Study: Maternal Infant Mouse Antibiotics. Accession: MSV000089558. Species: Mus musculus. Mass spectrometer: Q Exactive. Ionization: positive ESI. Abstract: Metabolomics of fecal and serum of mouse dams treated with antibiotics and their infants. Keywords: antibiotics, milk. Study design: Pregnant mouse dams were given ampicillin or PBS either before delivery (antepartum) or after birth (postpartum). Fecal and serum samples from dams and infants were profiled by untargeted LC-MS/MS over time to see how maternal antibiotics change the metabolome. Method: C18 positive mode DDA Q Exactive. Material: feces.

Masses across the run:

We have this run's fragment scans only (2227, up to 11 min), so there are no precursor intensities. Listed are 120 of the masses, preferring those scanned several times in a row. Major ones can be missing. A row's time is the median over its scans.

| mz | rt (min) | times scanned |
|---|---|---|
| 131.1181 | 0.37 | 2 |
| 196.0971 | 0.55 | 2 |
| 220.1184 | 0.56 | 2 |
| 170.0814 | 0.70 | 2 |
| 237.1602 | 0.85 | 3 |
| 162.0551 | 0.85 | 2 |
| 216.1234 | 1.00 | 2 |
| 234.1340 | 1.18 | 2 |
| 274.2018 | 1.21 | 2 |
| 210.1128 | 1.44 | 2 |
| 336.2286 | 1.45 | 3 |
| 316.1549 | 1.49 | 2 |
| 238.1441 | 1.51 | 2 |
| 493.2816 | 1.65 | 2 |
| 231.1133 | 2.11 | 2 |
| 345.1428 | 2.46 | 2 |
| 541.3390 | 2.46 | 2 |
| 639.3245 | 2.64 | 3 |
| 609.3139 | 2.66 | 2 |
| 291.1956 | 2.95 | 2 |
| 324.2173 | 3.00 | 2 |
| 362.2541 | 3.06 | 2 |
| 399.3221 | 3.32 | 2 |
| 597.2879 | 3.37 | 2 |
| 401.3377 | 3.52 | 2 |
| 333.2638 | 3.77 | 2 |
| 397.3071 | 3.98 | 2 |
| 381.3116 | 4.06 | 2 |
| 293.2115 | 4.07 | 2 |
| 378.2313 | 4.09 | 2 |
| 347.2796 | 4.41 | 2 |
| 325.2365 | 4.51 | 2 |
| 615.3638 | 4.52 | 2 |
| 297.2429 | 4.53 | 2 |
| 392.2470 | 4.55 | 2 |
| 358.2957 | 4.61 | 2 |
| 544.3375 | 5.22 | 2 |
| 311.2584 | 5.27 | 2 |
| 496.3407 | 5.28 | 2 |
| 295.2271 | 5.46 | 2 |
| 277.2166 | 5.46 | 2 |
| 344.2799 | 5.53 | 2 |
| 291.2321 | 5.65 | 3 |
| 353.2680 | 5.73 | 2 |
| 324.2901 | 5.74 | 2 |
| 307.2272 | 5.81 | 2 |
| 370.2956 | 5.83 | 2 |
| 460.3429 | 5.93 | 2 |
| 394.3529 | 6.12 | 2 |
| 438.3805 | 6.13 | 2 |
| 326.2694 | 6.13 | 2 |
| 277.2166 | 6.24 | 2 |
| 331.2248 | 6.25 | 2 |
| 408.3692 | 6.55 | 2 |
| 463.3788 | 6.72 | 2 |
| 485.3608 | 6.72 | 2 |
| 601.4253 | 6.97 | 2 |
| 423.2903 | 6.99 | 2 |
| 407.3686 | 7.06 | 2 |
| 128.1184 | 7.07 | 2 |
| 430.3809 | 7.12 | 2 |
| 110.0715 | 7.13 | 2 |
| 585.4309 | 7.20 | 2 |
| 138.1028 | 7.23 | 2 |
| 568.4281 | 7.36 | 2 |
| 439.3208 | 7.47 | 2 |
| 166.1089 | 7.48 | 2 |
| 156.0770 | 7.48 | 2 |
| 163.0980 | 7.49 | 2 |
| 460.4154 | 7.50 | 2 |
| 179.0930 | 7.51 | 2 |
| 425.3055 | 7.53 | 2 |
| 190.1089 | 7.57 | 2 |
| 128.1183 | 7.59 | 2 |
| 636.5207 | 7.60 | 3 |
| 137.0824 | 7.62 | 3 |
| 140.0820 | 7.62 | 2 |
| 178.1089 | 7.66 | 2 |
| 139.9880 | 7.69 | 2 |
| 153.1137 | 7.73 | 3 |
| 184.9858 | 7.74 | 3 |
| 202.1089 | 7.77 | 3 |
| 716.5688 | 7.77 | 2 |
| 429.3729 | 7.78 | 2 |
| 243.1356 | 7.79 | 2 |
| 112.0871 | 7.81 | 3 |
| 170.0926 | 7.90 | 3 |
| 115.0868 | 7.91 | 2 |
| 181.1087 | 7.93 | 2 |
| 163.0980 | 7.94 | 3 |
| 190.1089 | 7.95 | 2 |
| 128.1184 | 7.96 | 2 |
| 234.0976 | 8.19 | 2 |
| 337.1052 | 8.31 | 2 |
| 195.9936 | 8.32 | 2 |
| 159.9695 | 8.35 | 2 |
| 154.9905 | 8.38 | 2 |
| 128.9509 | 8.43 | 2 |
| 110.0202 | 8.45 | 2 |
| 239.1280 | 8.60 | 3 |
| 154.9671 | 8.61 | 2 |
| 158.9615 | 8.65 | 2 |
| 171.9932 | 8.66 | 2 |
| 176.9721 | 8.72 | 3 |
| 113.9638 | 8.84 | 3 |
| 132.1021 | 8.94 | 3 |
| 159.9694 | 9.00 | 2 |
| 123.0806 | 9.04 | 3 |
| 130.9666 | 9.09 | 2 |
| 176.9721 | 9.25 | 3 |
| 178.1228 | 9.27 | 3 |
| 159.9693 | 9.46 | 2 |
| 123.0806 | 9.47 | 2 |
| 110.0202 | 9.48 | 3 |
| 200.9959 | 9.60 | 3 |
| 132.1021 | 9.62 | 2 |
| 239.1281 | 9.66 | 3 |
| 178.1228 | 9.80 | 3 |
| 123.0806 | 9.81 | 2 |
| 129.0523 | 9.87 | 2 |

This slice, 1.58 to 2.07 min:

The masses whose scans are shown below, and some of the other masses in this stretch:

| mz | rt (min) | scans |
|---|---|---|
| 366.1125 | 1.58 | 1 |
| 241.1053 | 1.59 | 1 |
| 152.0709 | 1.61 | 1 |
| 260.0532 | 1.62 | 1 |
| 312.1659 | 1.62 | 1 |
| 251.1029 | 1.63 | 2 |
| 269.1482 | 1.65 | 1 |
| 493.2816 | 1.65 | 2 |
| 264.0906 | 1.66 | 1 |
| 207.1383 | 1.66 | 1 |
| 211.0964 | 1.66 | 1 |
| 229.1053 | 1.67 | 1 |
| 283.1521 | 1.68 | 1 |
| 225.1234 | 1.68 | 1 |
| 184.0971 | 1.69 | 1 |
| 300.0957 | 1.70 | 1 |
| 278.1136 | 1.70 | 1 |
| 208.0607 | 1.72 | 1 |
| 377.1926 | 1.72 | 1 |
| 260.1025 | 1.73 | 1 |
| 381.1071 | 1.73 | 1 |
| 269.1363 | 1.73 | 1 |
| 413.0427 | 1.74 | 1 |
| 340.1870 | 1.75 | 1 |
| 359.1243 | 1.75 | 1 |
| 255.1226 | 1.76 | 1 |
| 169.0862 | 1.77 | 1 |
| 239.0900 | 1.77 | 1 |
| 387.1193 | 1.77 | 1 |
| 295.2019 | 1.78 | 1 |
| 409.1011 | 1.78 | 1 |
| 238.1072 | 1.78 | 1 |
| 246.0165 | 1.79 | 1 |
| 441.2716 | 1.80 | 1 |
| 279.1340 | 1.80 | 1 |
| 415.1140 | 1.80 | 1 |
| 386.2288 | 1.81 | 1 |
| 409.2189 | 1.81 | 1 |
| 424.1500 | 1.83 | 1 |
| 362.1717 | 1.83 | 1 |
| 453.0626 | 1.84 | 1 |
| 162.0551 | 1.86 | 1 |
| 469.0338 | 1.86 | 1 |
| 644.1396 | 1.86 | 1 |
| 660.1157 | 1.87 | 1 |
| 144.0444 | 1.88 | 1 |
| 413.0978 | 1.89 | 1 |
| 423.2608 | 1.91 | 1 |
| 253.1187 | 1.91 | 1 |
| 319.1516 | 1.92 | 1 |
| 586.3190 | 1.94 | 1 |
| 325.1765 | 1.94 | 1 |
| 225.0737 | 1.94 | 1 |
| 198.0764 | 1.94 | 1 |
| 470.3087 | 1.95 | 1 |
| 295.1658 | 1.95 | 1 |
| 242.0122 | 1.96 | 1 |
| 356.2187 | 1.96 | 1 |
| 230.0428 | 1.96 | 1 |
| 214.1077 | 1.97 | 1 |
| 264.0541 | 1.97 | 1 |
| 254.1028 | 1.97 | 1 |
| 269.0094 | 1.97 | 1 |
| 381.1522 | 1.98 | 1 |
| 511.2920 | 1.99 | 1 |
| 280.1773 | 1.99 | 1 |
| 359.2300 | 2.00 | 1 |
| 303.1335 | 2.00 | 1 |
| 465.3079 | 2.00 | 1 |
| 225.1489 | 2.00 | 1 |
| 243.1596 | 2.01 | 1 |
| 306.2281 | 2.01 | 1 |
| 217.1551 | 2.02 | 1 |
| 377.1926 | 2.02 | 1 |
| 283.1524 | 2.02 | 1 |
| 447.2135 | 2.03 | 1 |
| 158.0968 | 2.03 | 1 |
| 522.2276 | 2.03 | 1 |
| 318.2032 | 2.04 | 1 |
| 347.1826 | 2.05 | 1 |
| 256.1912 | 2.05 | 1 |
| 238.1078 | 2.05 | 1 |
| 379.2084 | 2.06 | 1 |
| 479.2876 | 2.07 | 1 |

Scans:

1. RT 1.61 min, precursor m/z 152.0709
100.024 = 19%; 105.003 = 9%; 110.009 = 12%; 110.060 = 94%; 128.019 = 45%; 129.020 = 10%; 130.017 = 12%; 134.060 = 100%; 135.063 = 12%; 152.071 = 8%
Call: Likely formula C8H9NO2 ([M+H]+, ion C8H10NO2+). (p = 0.97).
Chance of each structure for C8H9NO2 [M+H]+:
- Acetaminophen, CC(=O)Nc1ccc(O)cc1 (0.15)
- 2-Acetamidophenol, CC(=O)Nc1ccccc1O (0.07)
- 1-(2-amino-3-hydroxyphenyl)ethanone, CC(=O)c1cccc(O)c1N (0.06)
- 1-(2-Amino-5-hydroxyphenyl)ethanone, CC(=O)c1cc(O)ccc1N (0.04)
- 1-(5-amino-2-hydroxyphenyl)ethanone, CC(=O)c1cc(N)ccc1O (0.04)
- not listed (0.64)

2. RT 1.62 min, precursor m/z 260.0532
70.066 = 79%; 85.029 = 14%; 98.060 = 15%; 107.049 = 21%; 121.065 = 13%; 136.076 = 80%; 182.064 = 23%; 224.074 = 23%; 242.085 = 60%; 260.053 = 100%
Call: Likely formula C11H11NO5 ([M+Na]+, ion C11H11NNaO5+). Another ion of the same compound would help confirm this. (p = 0.91)

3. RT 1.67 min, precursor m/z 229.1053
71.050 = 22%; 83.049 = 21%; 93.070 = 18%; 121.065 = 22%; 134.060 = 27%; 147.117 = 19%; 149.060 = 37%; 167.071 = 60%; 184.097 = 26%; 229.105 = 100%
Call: Low-mass fragments fit 121.065 C8H9O+, 93.070 C7H9+, 83.049 C5H7O+, 71.050 C4H7O+. No confident formula. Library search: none.

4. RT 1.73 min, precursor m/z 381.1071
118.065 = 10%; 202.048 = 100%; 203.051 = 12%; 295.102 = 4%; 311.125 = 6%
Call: Composition C18H18N2NaO6+; not identified further. (p = 0.96) Class: Benzene and substituted derivatives.

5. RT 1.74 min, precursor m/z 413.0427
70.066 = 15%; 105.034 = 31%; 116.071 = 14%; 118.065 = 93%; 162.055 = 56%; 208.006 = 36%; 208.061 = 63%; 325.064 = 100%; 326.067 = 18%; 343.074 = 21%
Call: Likely iron adduct ion: FeC18H17N2O6+. (p = 0.65)

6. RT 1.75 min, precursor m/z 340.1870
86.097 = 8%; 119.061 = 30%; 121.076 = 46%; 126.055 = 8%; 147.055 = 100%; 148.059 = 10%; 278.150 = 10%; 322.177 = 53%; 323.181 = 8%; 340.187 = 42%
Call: Likely formula C16H25N3O5 ([M+H]+, ion C16H26N3O5+). (p = 0.85) Class: Carboxylic acids and derivatives.

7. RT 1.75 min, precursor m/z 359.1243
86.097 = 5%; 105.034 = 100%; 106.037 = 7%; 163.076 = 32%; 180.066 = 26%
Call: Composition C18H19N2O6+; not identified further. (p = 1.00) Class: Benzene and substituted derivatives.

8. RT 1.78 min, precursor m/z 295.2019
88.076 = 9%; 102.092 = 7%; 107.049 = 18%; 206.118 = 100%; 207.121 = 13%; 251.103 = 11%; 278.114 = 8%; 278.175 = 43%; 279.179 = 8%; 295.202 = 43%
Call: Composition C16H27N2O3+; not identified further. (p = 0.99)

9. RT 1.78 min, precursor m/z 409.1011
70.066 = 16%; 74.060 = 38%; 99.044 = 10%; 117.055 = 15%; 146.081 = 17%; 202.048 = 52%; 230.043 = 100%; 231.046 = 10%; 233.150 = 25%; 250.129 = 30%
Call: Formula candidates: C14H22N2O10P+ 0.83. Top candidate: [M+H]+ of C14H21N2O10P. If C14H22N2O10P+: fragment formulas: 230.043 C5H13NO7P+, 202.048 C4H13NO6P+. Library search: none.

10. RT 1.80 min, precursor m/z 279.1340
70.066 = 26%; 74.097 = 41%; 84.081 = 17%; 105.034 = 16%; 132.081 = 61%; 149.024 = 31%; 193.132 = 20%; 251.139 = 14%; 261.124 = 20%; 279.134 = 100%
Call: Best ion formula, uncertain: C14H19N2O4+. (p = 0.53).
Chance of each structure for C14H18N2O4 [M+H]+:
- COCC(=O)N(c1c(C)cccc1C)N1CCOC1=O (0.14)
- not listed (0.86)

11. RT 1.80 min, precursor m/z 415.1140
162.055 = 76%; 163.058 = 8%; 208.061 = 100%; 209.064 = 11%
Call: Fragment formulas: 208.061 C10H10NO4+, 162.055 C9H8NO2+. Composition C20H19N2O8+; not identified further. (p = 0.98)

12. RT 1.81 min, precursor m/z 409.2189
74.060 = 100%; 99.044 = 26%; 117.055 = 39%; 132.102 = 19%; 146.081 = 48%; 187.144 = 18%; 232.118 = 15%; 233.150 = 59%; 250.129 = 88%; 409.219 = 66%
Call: Fragment formulas: 250.129 C10H20NO6+, 233.150 C10H21N2O4+, 74.060 C3H8NO+. Likely formula C17H32N2O9 ([M+H]+, ion C17H33N2O9+). (p = 0.84)

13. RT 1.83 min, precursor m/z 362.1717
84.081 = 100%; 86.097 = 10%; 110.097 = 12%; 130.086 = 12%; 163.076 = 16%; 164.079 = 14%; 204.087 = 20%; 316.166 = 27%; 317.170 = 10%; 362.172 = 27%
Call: Fragments: 316.166 C17H22N3O3+, 204.087 C8H14NO5+, 163.076 C10H11O2+, 84.081 C5H10N+. Ion C18H24N3O5+; neutral C18H23N3O5, RDBE 9; structure open.

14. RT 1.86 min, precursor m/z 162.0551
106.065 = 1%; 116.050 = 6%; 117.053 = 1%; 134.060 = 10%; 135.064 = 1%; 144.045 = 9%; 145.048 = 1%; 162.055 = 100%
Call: Assigned ions: 144.045 C9H6NO+, 134.060 C8H8NO+, 116.050 C8H6N+. Composition C9H8NO2+; not identified further. (p = 1.00) Class: Quinolines and derivatives.

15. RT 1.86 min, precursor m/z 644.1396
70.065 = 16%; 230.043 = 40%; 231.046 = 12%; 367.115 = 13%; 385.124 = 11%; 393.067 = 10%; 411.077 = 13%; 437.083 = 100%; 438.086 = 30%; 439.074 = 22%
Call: Low-mass fragments fit 70.065 C4H8N+. Commonly read as 70.065 (proline immonium), though other structures fit. No confident formula. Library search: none.

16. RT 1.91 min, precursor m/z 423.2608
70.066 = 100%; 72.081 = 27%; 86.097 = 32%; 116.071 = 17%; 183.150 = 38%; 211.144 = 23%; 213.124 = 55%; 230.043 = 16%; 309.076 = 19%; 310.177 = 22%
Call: Fragments: 213.124 C10H17N2O3+, 211.144 C11H19N2O2+, 183.150 C10H19N2O+, 86.097 C5H12N+, 72.081 C4H10N+, 70.066 C4H8N+. Likely formula C21H34N4O5 ([M+H]+, ion C21H35N4O5+). (p = 0.95). Class: Polypeptides.
Chance of each structure for C21H34N4O5 [M+H]+:
- CC(C)CC(N)C(=O)N1CCCC1C(=O)N1CCCC1C(=O)N1CCCC1C(=O)O (in silico) (0.12)
- CCC(C)C(N)C(=O)N1CCCC1C(=O)N1CCCC1C(=O)N1CCCC1C(=O)O (in silico) (0.09)
- not listed (0.79)

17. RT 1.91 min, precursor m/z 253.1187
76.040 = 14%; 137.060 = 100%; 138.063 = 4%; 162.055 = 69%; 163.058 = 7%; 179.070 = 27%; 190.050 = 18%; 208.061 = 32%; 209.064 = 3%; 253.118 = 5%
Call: Composition C12H17N2O4+; not identified further. (p = 0.99)

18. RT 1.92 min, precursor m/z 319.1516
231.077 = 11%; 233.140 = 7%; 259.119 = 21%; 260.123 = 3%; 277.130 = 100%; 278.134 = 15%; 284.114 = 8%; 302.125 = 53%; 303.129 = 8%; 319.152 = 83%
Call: Best ion formula, uncertain: C14H19N6O3+. (p = 0.77)

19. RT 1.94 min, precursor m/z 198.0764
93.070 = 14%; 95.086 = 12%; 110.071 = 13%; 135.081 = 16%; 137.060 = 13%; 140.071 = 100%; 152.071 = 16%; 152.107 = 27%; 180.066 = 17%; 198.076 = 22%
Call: Peaks explained: 180.066 C9H10NO3+, 152.071 C8H10NO2+, 140.071 C7H10NO2+, 137.060 C8H9O2+, 95.086 C7H11+, 93.070 C7H9+. Likely formula C9H11NO4 ([M+H]+, ion C9H12NO4+). (p = 0.81)

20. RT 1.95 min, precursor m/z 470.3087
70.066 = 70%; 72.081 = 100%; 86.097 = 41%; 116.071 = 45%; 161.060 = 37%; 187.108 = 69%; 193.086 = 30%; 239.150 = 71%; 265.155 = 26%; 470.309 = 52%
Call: Low-mass fragments fit 116.071 C5H10NO2+, 86.097 C5H12N+, 72.081 C4H10N+, 70.066 C4H8N+. Commonly read as 86.097 (leucine or isoleucine immonium), 70.066 (proline immonium), though other structures fit. No confident formula. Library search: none.

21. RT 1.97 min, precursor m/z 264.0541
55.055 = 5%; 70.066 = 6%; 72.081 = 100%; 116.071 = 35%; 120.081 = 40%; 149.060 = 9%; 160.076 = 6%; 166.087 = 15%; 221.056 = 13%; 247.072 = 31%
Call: Composition C9H14NO6S+; not identified further. Another ion of the same compound would help confirm this. (p = 0.94)

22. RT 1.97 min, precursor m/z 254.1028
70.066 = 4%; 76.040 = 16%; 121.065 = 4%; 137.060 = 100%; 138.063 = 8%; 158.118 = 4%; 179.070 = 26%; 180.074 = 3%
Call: Likely formula C12H15NO5 ([M+H]+, ion C12H16NO5+). (p = 0.95). Class: Carboxylic acids and derivatives.
Chance of each structure for C12H15NO5 [M+H]+:
- 2-[3-(4-hydroxy-3-methoxyphenyl)propanoylamino]acetic acid, COc1cc(CCC(=O)NCC(=O)O)ccc1O (in silico) (0.15)
- not listed (0.85)

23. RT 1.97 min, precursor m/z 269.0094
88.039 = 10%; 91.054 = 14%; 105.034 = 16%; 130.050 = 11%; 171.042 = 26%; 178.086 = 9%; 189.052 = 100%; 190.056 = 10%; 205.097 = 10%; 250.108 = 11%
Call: Peaks explained: 189.052 C9H10NaO3+, 171.042 C9H8NaO2+. Likely formula C9H10O6S ([M+Na]+, ion C9H10NaO6S+). (p = 0.91)

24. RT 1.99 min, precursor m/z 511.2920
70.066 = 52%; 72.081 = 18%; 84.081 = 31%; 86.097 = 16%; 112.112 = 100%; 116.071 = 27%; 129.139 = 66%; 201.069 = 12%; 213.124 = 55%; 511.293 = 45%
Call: Best ion formula, uncertain: C28H39N4O5+. (p = 0.66)

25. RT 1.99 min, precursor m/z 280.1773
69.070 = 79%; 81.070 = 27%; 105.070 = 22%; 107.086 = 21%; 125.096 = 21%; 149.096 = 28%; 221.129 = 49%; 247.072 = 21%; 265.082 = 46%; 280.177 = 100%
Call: Low-mass fragments fit 107.086 C8H11+, 105.070 C8H9+, 81.070 C6H9+, 69.070 C5H9+. No confident formula. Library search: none.

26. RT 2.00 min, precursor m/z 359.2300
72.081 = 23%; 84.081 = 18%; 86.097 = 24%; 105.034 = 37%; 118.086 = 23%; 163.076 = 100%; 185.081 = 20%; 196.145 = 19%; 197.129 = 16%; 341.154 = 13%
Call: Fragment formulas: 163.076 C10H11O2+, 105.034 C7H5O+, 86.097 C5H12N+, 72.081 C4H10N+. Likely formula C16H30N4O5 ([M+H]+, ion C16H31N4O5+). (p = 0.95)

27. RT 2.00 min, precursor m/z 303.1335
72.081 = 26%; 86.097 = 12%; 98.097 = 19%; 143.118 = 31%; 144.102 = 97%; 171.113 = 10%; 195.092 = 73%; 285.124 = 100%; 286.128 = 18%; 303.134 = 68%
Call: Losses from the precursor: H2O to 285.124. Likely formula C16H18N2O4 ([M+H]+, ion C16H19N2O4+). This scan alone may not settle the call. (p = 0.81).
Chance of each structure for C16H18N2O4 [M+H]+:
- Aspergillspin B, OCC(O)C(O)CC(O)c1nccc2c1[nH]c1ccccc12 (0.42)
- not listed (0.58)

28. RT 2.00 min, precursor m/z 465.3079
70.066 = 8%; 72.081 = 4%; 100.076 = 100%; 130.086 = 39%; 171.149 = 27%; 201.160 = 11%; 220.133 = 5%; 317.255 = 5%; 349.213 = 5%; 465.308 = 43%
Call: Likely formula C24H40N4O5 ([M+H]+, ion C24H41N4O5+). (p = 0.76).
Chance of each structure for C24H40N4O5 [M+H]+:
- CC(=O)NCCCNCCCCN(CCCNC(=O)C(C)O)C(=O)CCc1ccc(O)cc1 (in silico) (0.11)
- not listed (0.89)

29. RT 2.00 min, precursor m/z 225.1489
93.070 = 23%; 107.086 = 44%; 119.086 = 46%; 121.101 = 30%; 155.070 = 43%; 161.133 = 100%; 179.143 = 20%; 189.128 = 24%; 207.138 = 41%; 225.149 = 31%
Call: Composition C13H21O3+; not identified further. (p = 1.00)

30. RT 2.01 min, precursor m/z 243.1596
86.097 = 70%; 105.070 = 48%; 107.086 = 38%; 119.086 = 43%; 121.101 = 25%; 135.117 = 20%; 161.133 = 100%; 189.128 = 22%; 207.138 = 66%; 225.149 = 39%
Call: Losses from the precursor: H2O to 225.149, 2 H2O to 207.138, 3 H2O to 189.128. Low-mass fragments fit 107.086 C8H11+, 86.097 C5H12N+. Commonly read as 86.097 (leucine or isoleucine immonium), though other structures fit. No confident formula. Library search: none.

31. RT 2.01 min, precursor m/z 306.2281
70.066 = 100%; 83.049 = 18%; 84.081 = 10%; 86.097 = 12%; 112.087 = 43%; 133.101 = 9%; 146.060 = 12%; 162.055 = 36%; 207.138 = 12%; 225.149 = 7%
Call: Best ion formula, uncertain: C15H32NO5+. The call may need more than this one scan. (p = 0.61)

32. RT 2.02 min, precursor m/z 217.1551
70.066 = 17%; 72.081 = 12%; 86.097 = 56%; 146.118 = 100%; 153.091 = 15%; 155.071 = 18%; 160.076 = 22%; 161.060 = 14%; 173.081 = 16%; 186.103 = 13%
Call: Likely formula C10H20N2O3 ([M+H]+, ion C10H21N2O3+). (p = 0.76)

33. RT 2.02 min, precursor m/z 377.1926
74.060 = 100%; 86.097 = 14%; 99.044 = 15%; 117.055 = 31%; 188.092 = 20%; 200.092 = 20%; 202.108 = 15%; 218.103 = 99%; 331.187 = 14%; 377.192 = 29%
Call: Fragments: 218.103 C9H16NO5+, 74.060 C3H8NO+. Likely formula C16H28N2O8 ([M+H]+, ion C16H29N2O8+). (p = 0.80)

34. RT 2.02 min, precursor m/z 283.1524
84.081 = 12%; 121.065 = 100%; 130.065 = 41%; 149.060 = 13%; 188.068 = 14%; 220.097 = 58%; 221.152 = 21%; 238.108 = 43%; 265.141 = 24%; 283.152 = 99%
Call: Losses from the precursor: H2O to 265.141. Low-mass fragments fit 130.065 C9H8N+, 121.065 C8H9O+, 84.081 C5H10N+. Commonly read as 130.065 (indole methylene), though other structures fit. No confident formula. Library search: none.

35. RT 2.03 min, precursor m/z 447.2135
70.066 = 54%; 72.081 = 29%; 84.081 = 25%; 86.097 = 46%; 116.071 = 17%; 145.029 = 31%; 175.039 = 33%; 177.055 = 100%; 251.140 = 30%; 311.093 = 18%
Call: Low-mass fragments fit 116.071 C5H10NO2+, 86.097 C5H12N+, 84.081 C5H10N+, 72.081 C4H10N+, 70.066 C4H8N+. Commonly read as 86.097 (leucine or isoleucine immonium), 84.081 (lysine or pipecolate immonium), 70.066 (proline immonium), though other structures fit. No confident formula. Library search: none.

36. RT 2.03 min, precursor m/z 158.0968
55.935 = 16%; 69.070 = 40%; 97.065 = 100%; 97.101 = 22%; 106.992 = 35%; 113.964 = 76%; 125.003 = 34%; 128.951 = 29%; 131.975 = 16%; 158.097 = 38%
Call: Composition C11H12N+; not identified further. May be an in-source fragment. Much of the strong signal is not assigned to this ion.

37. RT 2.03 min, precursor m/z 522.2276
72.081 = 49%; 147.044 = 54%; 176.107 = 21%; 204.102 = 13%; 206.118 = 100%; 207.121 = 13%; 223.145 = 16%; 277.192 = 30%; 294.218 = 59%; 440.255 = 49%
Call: Low-mass fragments fit 72.081 C4H10N+. Formula candidates: C25H36N3O7S+ 0.43. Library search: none.

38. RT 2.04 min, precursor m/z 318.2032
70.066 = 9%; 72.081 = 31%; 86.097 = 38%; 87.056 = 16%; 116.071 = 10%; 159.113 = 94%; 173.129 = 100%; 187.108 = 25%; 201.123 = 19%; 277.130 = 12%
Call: Likely formula C14H27N3O5 ([M+H]+, ion C14H28N3O5+). (p = 0.96). Class: Carboxylic acids and derivatives.
Chance of each structure for C14H27N3O5 [M+H]+:
- Ser-Val-Ile, CCC(C)C(NC(=O)C(NC(=O)C(N)CO)C(C)C)C(=O)O (0.20)
- Ser-Val-Leu, CC(C)CC(NC(=O)C(NC(=O)C(N)CO)C(C)C)C(=O)O (0.15)
- Ser-Leu-Val, CC(C)CC(NC(=O)C(N)CO)C(=O)NC(C(=O)O)C(C)C (0.07)
- not listed (0.58)

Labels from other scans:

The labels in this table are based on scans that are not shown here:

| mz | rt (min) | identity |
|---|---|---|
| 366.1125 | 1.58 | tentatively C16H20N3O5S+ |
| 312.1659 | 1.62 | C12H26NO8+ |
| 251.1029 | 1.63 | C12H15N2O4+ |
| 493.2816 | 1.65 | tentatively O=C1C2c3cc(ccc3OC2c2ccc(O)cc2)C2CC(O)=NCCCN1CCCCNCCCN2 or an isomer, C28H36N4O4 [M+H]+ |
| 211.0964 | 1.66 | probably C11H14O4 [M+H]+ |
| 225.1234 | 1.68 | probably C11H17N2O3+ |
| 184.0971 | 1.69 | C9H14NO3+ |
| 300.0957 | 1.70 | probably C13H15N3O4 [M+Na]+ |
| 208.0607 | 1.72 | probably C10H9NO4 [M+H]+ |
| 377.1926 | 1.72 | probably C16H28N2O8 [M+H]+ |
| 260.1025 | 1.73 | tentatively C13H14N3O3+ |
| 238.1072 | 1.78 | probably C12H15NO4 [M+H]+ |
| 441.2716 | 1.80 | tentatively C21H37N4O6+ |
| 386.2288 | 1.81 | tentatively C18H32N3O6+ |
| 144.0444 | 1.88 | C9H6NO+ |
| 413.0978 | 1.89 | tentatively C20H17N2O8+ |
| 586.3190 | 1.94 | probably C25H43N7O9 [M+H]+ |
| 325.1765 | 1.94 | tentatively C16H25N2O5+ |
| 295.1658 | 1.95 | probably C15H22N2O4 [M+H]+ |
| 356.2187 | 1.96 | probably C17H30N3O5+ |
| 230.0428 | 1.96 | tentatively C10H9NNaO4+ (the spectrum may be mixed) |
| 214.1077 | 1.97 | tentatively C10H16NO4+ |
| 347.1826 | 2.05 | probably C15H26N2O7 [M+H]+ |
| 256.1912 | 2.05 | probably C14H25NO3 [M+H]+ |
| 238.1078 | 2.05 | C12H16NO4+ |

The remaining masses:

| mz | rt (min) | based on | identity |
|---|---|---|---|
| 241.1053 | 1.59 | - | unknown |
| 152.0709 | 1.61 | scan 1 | probably C8H9NO2 [M+H]+ |
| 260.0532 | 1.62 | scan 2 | probably C11H11NO5 [M+Na]+ |
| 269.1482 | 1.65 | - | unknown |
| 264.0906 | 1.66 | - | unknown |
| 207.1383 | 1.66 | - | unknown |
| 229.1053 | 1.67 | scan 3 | unknown |
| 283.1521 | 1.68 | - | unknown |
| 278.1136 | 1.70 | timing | probably [M+H]+ of the molecule that gives 300.0957 (C13H15N3O4) |
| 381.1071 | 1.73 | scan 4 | C18H18N2NaO6+ |
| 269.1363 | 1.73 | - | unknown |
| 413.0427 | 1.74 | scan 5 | probably an iron adduct ion |
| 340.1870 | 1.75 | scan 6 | probably C16H25N3O5 [M+H]+ |
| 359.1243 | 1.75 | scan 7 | C18H19N2O6+ |
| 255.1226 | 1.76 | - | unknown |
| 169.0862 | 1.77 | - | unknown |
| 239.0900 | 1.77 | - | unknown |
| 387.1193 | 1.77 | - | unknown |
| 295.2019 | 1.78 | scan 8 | C16H27N2O3+ |
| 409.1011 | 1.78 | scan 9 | unknown |
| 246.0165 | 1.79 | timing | probably [M+K]+ of the molecule that gives 208.0607 (C10H9NO4) |
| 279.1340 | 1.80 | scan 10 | tentatively C14H19N2O4+ |
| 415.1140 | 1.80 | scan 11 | C20H19N2O8+ |
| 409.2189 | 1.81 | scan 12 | probably C17H32N2O9 [M+H]+ |
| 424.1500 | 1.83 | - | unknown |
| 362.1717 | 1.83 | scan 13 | C18H24N3O5+ |
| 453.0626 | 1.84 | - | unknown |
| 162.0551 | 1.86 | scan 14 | C9H8NO2+ |
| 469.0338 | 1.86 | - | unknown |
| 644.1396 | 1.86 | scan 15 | unknown |
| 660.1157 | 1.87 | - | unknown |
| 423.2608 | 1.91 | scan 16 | probably C21H34N4O5 [M+H]+ |
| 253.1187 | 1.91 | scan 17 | C12H17N2O4+ |
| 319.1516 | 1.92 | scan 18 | tentatively C14H19N6O3+ |
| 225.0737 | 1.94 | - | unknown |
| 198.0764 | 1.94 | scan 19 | probably C9H11NO4 [M+H]+ |
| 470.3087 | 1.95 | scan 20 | unknown |
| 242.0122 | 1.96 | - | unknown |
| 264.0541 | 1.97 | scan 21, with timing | probably [M+NH4]+ of the molecule that gives 269.0094 (C9H10O6S) |
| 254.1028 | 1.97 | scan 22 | probably C12H15NO5 [M+H]+ |
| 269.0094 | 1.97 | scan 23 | probably C9H10O6S [M+Na]+ |
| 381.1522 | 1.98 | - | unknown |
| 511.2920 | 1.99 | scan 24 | tentatively C28H39N4O5+ |
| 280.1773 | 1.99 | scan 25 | unknown |
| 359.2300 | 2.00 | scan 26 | probably C16H30N4O5 [M+H]+ |
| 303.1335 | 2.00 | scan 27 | probably C16H18N2O4 [M+H]+ |
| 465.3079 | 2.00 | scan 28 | probably C24H40N4O5 [M+H]+ |
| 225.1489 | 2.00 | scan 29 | C13H21O3+ |
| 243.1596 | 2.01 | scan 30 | unknown |
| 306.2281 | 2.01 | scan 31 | tentatively C15H32NO5+ |
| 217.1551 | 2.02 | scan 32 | probably C10H20N2O3 [M+H]+ |
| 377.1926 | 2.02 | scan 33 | probably C16H28N2O8 [M+H]+ |
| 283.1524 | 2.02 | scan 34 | unknown |
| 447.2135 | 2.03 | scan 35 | unknown |
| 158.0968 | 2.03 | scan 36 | probably C11H12N+ (the spectrum may be mixed) |
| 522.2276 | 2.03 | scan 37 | unknown |
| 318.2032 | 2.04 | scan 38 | probably C14H27N3O5 [M+H]+ |
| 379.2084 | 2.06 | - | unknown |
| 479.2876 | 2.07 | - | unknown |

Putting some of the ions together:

- At 1.70 min, 2 masses probably come from one molecule, C13H15N3O4: 300.0957 [M+Na]+ and 278.1136 [M+H]+.
- At 1.72 min, 2 masses probably come from one molecule, C10H9NO4: 208.0607 [M+H]+ and 246.0165 [M+K]+.
- At 1.97 min, 2 masses probably come from one molecule, C9H10O6S: 269.0094 [M+Na]+ and 264.0541 [M+NH4]+.